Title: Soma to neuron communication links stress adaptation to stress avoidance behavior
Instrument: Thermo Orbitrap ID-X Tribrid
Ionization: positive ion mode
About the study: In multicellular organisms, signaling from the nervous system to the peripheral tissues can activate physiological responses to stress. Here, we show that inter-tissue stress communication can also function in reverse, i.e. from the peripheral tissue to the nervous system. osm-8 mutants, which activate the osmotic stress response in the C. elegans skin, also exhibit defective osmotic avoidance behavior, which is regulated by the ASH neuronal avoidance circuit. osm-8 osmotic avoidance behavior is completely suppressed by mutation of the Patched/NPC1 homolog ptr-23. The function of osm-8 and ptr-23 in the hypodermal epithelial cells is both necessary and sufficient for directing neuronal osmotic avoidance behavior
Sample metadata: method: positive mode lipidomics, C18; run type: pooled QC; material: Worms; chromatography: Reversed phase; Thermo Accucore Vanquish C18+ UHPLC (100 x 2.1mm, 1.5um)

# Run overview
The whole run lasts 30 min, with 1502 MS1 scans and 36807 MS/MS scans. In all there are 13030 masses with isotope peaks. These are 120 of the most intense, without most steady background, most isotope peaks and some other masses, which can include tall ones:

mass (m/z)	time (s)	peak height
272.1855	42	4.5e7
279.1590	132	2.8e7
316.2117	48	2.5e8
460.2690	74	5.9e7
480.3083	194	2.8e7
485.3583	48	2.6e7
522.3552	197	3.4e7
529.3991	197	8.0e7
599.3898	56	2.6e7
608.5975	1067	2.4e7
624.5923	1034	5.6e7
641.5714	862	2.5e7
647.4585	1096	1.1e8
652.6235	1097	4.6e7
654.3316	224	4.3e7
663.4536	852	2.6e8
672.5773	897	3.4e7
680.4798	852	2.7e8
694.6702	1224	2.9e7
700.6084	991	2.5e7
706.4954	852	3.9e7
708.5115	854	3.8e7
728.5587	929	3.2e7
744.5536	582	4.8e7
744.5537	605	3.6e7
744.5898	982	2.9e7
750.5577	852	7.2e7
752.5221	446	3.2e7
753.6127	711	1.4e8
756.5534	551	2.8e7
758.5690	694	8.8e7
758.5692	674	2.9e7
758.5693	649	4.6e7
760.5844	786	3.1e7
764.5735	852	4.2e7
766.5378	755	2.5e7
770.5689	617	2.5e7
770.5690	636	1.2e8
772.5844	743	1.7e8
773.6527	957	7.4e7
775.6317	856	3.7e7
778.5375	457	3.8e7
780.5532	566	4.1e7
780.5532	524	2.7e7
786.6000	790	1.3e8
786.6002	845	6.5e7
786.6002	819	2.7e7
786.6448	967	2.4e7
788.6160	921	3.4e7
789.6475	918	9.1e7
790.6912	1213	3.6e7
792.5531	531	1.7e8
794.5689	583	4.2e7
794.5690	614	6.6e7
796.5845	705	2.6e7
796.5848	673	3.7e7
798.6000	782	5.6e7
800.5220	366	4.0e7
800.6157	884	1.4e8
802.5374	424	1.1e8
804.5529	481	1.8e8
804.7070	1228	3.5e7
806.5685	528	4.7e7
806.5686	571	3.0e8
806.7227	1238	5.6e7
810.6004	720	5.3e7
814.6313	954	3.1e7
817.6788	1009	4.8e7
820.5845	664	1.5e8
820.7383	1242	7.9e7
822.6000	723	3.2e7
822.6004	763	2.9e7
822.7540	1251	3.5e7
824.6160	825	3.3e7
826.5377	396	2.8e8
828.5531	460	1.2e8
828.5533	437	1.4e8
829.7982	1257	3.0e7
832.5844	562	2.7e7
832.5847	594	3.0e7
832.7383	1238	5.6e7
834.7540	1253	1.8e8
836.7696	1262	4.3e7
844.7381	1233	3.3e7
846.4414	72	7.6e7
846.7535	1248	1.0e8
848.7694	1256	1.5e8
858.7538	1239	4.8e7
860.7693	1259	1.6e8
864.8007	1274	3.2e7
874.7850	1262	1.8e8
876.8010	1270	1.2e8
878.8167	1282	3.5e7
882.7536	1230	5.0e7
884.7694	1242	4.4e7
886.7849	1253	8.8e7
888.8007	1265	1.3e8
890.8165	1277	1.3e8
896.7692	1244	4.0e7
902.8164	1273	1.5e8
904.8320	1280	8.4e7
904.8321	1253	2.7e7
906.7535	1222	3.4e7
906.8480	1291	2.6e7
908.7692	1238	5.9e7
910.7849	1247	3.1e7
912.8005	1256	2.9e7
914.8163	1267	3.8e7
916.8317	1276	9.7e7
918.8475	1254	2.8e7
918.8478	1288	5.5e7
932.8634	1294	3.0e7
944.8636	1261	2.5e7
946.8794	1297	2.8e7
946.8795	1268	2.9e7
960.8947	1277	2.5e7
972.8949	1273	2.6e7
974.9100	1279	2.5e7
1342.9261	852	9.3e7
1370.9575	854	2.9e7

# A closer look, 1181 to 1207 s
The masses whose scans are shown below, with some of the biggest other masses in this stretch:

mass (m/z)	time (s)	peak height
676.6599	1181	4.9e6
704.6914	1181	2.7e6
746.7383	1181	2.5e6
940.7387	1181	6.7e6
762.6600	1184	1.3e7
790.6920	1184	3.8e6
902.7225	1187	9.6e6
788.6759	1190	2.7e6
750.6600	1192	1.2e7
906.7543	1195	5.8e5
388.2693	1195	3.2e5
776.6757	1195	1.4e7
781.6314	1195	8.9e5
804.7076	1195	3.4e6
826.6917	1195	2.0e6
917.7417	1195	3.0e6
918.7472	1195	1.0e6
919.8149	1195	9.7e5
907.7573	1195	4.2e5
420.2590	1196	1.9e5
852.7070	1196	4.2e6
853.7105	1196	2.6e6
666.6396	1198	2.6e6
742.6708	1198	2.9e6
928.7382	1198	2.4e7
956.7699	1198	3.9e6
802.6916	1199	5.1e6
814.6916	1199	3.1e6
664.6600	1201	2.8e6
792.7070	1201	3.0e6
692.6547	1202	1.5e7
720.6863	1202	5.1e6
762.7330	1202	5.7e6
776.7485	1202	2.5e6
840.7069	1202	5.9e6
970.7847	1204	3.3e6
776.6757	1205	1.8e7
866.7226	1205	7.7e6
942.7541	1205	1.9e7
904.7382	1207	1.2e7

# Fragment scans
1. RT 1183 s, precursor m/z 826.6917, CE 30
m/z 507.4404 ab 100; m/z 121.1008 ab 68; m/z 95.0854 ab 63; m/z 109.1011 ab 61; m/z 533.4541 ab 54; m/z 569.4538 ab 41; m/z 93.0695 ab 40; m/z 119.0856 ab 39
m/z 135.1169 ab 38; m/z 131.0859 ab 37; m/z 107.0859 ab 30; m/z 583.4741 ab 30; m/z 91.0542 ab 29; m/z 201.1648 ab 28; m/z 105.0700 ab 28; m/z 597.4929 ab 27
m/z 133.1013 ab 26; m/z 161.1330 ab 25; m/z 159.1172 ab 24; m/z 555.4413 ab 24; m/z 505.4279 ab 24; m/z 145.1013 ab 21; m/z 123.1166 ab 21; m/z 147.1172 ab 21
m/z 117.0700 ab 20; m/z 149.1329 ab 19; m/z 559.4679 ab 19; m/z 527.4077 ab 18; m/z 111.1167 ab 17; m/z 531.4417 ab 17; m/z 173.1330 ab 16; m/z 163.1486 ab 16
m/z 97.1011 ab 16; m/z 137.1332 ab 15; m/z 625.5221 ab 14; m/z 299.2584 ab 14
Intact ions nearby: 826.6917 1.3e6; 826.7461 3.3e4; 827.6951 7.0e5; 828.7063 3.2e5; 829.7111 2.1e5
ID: The ion is C52H92NO6+. Confidence 1.00.
Fragment ions: 569.4538 C37H61O4+; 555.4413 C36H59O4+; 533.4541 C34H61O4+; 527.4077 C34H55O4+; 507.4404 C32H59O4+; 505.4279 C35H55NO+•; 299.2584 C18H35O3+; 173.1330 C13H17+; 163.1486 C12H19+; 161.1330 C12H17+; 159.1172 C12H15+; 149.1329 C11H17+; 147.1172 C11H15+; 145.1013 C11H13+; 137.1332 C10H17+; 135.1169 C10H15+; 133.1013 C10H13+; 131.0859 C10H11+; 123.1166 C9H15+; 121.1008 C9H13+; 119.0856 C9H11+; 117.0700 C9H9+; 111.1167 C8H15+; 109.1011 C8H13+; 107.0859 C8H11+; 105.0700 C8H9+; 97.1011 C7H13+; 95.0854 C7H11+; 93.0695 C7H9+; 91.0542 C7H7+

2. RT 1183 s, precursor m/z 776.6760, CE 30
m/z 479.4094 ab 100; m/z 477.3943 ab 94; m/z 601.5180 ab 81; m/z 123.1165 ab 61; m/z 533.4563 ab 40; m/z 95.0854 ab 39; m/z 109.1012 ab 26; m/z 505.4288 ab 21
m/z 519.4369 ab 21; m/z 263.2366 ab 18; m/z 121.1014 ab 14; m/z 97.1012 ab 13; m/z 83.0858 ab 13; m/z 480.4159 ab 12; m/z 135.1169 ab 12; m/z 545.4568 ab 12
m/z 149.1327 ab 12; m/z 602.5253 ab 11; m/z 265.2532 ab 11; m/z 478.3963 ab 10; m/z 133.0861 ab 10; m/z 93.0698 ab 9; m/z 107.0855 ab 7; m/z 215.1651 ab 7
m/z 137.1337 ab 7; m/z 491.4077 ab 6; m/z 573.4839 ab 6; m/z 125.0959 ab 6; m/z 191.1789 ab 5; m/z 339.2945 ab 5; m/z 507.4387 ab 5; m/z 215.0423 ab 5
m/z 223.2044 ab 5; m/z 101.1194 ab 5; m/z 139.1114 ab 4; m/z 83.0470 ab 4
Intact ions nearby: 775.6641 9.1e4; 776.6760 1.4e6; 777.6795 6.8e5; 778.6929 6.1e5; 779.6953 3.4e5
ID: Level 3: TG 45:3 | C48H86O6 | [M+NH4]+. Only the total of carbons and double bonds is known.
Fragment ions: 602.5253 C39H70O4+•; 601.5180 C39H69O4+; 545.4568 C35H61O4+; 533.4563 C34H61O4+; 507.4387 C32H59O4+; 491.4077 C31H55O4+; 479.4094 C30H55O4+; 477.3943 C30H53O4+; 263.2366 C18H31O+; 223.2044 C15H27O+; 191.1789 C14H23+; 149.1327 C11H17+; 139.1114 C9H15O+; 135.1169 C10H15+; 125.0959 C8H13O+; 123.1165 C9H15+; 121.1014 C9H13+; 109.1012 C8H13+; 107.0855 C8H11+; 97.1012 C7H13+; 95.0854 C7H11+; 93.0698 C7H9+; 83.0858 C6H11+

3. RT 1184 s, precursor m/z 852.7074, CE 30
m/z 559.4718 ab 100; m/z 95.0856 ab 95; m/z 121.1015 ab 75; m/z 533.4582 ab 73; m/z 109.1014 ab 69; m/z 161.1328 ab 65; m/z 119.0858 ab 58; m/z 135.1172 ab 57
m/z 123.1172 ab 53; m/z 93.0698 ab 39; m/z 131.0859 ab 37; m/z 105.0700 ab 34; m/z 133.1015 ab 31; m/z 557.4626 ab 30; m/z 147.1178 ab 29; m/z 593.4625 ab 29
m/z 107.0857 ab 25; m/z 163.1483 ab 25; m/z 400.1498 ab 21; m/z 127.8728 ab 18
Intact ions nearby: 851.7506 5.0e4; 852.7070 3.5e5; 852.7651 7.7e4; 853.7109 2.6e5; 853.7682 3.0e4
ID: The ion is C54H94NO6+. Confidence 1.00.
Fragment ions: 593.4625 C35H63NO6+•; 559.4718 C36H63O4+; 533.4582 C37H59NO+•; 163.1483 C12H19+; 161.1328 C12H17+; 135.1172 C10H15+; 133.1015 C10H13+; 131.0859 C10H11+; 123.1172 C9H15+; 121.1015 C9H13+; 119.0858 C9H11+; 109.1014 C8H13+; 107.0857 C8H11+; 105.0700 C8H9+; 95.0856 C7H11+; 93.0698 C7H9+

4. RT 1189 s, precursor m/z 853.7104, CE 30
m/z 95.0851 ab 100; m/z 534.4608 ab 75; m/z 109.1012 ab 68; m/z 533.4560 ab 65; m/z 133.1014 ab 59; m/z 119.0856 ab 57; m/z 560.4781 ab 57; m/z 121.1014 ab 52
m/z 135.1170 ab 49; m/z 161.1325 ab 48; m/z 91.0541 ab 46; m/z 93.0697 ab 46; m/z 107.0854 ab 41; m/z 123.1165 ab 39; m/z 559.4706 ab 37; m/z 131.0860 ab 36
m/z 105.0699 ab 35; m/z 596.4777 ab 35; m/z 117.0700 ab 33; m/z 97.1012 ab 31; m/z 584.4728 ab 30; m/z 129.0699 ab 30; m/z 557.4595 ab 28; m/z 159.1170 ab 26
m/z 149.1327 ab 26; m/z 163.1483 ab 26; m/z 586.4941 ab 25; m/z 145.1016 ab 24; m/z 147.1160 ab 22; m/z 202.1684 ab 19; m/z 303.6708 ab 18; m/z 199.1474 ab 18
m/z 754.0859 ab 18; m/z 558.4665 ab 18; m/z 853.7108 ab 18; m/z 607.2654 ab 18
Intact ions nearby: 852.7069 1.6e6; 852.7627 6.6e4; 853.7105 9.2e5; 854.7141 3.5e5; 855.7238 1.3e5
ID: Best ion formula, uncertain: C54H94NO6+.

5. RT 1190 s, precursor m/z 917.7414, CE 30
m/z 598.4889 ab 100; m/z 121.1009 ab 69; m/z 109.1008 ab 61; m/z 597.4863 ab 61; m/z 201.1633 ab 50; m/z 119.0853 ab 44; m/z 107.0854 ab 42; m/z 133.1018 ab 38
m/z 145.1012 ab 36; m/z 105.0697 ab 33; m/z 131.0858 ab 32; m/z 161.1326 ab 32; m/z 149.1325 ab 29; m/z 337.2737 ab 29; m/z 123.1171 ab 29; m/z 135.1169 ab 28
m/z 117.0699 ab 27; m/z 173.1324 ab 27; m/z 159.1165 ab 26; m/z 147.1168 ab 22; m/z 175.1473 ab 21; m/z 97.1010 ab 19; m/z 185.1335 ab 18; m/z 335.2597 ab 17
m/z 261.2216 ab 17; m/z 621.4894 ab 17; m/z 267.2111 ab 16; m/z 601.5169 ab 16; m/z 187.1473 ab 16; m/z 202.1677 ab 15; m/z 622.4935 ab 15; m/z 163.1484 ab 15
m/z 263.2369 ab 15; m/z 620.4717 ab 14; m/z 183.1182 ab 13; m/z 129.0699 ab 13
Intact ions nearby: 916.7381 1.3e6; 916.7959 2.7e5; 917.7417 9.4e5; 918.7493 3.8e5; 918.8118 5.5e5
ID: The ion is C59H98NO6+. The selected precursor is its M+1 isotope peak. Confidence 0.97.

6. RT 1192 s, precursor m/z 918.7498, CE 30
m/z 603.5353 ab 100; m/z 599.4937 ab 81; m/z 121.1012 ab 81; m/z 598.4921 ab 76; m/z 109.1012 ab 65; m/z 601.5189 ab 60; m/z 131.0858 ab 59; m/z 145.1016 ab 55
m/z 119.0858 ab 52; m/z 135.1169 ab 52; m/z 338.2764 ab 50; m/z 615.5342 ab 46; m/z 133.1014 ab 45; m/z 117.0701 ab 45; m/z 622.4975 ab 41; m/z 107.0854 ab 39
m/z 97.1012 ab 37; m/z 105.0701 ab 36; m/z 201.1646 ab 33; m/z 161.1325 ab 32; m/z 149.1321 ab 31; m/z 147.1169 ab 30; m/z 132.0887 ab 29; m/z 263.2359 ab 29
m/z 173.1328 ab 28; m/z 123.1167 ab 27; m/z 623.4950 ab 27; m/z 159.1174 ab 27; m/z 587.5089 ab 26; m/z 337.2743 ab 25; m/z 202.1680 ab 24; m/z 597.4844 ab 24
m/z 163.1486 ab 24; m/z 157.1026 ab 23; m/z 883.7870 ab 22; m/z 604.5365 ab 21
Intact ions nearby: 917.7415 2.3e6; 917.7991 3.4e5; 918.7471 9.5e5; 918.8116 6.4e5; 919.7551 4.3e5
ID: Fragments with one fitting formula: 161.1325 C12H17+, 149.1321 C11H17+, 147.1169 C11H15+, 135.1169 C10H15+, 133.1014 C10H13+, 123.1167 C9H15+, 121.1012 C9H13+, 109.1012 C8H13+, 107.0854 C8H11+, 105.0701 C8H9+, 97.1012 C7H13+.

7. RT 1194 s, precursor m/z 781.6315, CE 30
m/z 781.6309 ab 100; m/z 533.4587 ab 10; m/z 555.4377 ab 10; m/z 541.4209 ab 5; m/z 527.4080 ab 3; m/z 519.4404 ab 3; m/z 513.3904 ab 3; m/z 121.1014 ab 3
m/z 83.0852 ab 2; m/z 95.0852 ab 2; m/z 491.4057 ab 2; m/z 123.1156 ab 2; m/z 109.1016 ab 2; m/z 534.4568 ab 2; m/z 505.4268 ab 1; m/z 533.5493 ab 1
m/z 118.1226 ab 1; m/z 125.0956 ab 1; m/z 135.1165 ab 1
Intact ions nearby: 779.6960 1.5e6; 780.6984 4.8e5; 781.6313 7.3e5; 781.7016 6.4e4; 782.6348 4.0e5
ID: Appears at about the same time as scan 2, and the two masses fit one molecule, C48H86O6, as [M+NH4]+ there and [M+Na]+ here. So this ion is probably C48H86NaO6+.
Fragment ions: 781.6309 C48H86NaO6+ precursor; 555.4377 C34H60NaO4+; 541.4209 C33H58NaO4+; 527.4080 C34H55O4+; 519.4404 C33H59O4+; 513.3904 C31H54NaO4+; 491.4057 C29H56NaO4+; 135.1165 C10H15+; 125.0956 C8H13O+; 123.1156 C9H15+; 121.1014 C9H13+; 109.1016 C8H13+; 95.0852 C7H11+; 83.0852 C6H11+

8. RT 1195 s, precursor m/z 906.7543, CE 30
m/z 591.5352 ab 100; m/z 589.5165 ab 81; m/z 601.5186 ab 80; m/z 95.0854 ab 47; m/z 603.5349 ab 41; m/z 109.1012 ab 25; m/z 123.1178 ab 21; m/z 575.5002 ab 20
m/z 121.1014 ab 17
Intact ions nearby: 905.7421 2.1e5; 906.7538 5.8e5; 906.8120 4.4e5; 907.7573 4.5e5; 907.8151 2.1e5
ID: Best ion formula, uncertain: C58H100NO6+.
Fragment ions: 603.5349 C39H71O4+; 601.5186 C39H69O4+; 591.5352 C38H71O4+; 589.5165 C38H69O4+; 121.1014 C9H13+; 109.1012 C8H13+; 95.0854 C7H11+

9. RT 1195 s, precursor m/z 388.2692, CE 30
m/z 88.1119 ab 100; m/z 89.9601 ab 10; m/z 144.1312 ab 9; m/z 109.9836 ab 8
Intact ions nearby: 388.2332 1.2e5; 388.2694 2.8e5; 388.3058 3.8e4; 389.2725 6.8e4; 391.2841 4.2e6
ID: Best ion formula, uncertain: C20H38NO6+. A better scan would help confirm this. Confidence 0.77.
Fragment ions: 88.1119 C5H14N+

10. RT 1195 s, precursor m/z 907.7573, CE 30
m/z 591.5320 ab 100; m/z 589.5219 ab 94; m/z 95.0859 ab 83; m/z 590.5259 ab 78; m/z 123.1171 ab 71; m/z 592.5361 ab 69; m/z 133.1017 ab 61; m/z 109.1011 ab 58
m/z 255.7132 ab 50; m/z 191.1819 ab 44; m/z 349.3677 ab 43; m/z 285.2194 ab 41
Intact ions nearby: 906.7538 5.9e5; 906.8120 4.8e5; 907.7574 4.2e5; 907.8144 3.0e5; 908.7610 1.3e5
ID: The ion is C58H100NO6+. The selected precursor is its M+1 isotope peak. Confidence 0.91.

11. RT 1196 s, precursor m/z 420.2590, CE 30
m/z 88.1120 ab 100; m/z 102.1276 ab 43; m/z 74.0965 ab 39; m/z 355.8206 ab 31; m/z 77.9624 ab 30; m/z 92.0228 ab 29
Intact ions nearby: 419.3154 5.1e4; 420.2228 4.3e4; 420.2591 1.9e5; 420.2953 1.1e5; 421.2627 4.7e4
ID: Best ion formula, uncertain: C20H38NO8+. Confidence 0.58.
Fragment ions: 102.1276 C6H16N+; 88.1120 C5H14N+; 74.0965 C4H12N+

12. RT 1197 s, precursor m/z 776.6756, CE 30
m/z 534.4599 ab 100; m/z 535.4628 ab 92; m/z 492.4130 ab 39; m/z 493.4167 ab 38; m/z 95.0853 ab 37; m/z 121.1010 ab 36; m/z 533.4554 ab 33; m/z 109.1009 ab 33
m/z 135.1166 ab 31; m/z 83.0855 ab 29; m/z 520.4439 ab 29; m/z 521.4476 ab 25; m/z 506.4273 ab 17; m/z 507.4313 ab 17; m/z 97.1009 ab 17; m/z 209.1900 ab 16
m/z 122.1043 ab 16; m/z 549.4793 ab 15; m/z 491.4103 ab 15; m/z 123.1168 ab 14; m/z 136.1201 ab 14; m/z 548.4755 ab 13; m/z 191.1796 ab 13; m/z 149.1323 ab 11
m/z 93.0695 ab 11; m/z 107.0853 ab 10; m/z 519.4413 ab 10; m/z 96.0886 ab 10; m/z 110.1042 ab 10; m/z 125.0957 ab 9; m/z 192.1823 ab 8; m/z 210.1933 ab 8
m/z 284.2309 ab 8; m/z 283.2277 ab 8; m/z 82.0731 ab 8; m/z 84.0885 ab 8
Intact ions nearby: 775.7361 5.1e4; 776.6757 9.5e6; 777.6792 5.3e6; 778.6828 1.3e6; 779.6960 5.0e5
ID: [M+NH4]+ of TG 45:3, C48H86O6 (rule-based lipid annotation).
Fragment ions: 533.4554 C34H61O4+; 519.4413 C33H59O4+; 209.1900 C14H25O+; 191.1796 C14H23+; 149.1323 C11H17+; 135.1166 C10H15+; 125.0957 C8H13O+; 123.1168 C9H15+; 121.1010 C9H13+; 109.1009 C8H13+; 107.0853 C8H11+; 97.1009 C7H13+; 95.0853 C7H11+; 93.0695 C7H9+; 83.0855 C6H11+

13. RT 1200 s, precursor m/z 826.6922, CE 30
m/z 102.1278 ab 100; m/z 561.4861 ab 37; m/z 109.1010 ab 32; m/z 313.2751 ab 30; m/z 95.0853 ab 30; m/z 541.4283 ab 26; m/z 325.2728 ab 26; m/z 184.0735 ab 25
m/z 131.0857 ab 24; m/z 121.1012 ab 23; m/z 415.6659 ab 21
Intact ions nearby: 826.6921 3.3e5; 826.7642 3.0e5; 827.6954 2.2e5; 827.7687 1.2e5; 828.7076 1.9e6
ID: The ion is C52H92NO6+. Confidence 0.99. Likely class: Glycerolipids.
Fragment ions: 561.4861 C36H65O4+; 325.2728 C20H37O3+; 313.2751 C22H35N+•; 131.0857 C10H11+; 121.1012 C9H13+; 109.1010 C8H13+; 95.0853 C7H11+

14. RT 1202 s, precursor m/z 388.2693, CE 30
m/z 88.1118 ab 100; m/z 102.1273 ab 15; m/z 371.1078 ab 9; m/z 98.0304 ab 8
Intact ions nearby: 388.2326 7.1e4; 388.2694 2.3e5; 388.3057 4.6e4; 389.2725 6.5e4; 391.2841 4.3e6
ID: Best ion formula, uncertain: C20H38NO6+. A better scan would help confirm this. Confidence 0.77.
Fragment ions: 102.1273 C6H16N+; 88.1118 C5H14N+

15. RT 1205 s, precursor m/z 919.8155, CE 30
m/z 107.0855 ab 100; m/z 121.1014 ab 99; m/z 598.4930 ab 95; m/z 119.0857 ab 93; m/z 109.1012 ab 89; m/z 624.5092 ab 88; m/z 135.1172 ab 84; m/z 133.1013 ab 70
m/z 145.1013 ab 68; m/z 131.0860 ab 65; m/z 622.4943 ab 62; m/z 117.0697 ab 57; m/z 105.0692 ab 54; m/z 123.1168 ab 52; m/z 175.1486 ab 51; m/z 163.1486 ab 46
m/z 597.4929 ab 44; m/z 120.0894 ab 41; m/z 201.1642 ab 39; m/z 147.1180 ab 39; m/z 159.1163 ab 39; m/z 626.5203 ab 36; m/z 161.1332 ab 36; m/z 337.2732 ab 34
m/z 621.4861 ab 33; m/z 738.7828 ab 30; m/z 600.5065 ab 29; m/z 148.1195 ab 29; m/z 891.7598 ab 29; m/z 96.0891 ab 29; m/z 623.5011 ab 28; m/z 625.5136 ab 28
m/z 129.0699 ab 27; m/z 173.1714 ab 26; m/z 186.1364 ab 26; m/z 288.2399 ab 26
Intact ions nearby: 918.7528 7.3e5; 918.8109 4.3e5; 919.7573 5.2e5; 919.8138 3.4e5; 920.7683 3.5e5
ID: The ion is C57H108NO7+. The selected precursor is its M+1 isotope peak. Confidence 0.90. The spectrum may be mixed.

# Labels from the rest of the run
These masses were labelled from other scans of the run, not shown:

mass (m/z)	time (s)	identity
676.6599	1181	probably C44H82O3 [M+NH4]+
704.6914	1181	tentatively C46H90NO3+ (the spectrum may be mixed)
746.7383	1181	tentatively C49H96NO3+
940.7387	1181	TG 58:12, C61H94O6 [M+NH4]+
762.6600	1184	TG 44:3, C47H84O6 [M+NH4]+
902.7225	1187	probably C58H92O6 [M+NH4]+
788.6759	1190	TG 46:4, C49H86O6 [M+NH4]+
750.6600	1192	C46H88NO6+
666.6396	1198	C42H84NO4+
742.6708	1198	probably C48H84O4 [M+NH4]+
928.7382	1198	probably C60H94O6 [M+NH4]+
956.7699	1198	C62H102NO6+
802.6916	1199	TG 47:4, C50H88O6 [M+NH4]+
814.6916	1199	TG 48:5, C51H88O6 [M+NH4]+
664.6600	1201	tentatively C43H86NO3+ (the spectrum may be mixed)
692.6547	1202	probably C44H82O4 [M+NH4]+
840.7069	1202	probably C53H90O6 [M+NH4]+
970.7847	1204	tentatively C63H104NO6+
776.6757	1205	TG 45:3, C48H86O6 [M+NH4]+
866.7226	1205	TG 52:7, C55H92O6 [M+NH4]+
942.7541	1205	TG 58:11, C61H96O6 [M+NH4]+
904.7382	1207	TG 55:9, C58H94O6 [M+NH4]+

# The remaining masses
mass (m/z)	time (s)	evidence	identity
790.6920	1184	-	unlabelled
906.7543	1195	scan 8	tentatively C58H100NO6+
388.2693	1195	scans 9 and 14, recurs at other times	tentatively C20H38NO6+ (perhaps background, or a peak's tail)
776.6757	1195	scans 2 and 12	TG 45:3, C48H86O6 [M+NH4]+
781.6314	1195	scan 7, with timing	probably [M+Na]+ of the molecule that gives 776.6757 (TG 45:3)
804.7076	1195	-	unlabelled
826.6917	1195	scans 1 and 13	C52H92NO6+
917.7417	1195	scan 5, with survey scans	probably an isotope peak of 916.7383
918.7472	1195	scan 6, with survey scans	probably an isotope peak of 916.7383
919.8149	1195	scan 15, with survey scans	probably an isotope peak of 918.8116
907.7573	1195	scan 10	perhaps an isotope peak of C58H100NO6+
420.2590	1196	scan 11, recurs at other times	tentatively C20H38NO8+ (perhaps background, or a peak's tail)
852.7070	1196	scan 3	C54H94NO6+
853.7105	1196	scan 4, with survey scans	probably an isotope peak of 852.7070
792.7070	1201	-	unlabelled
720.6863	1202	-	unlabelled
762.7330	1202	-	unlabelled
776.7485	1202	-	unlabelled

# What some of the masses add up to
- At 1195 s, 2 masses probably come from one molecule, TG 45:3 (C48H86O6): 776.6757 [M+NH4]+ and 781.6314 [M+Na]+.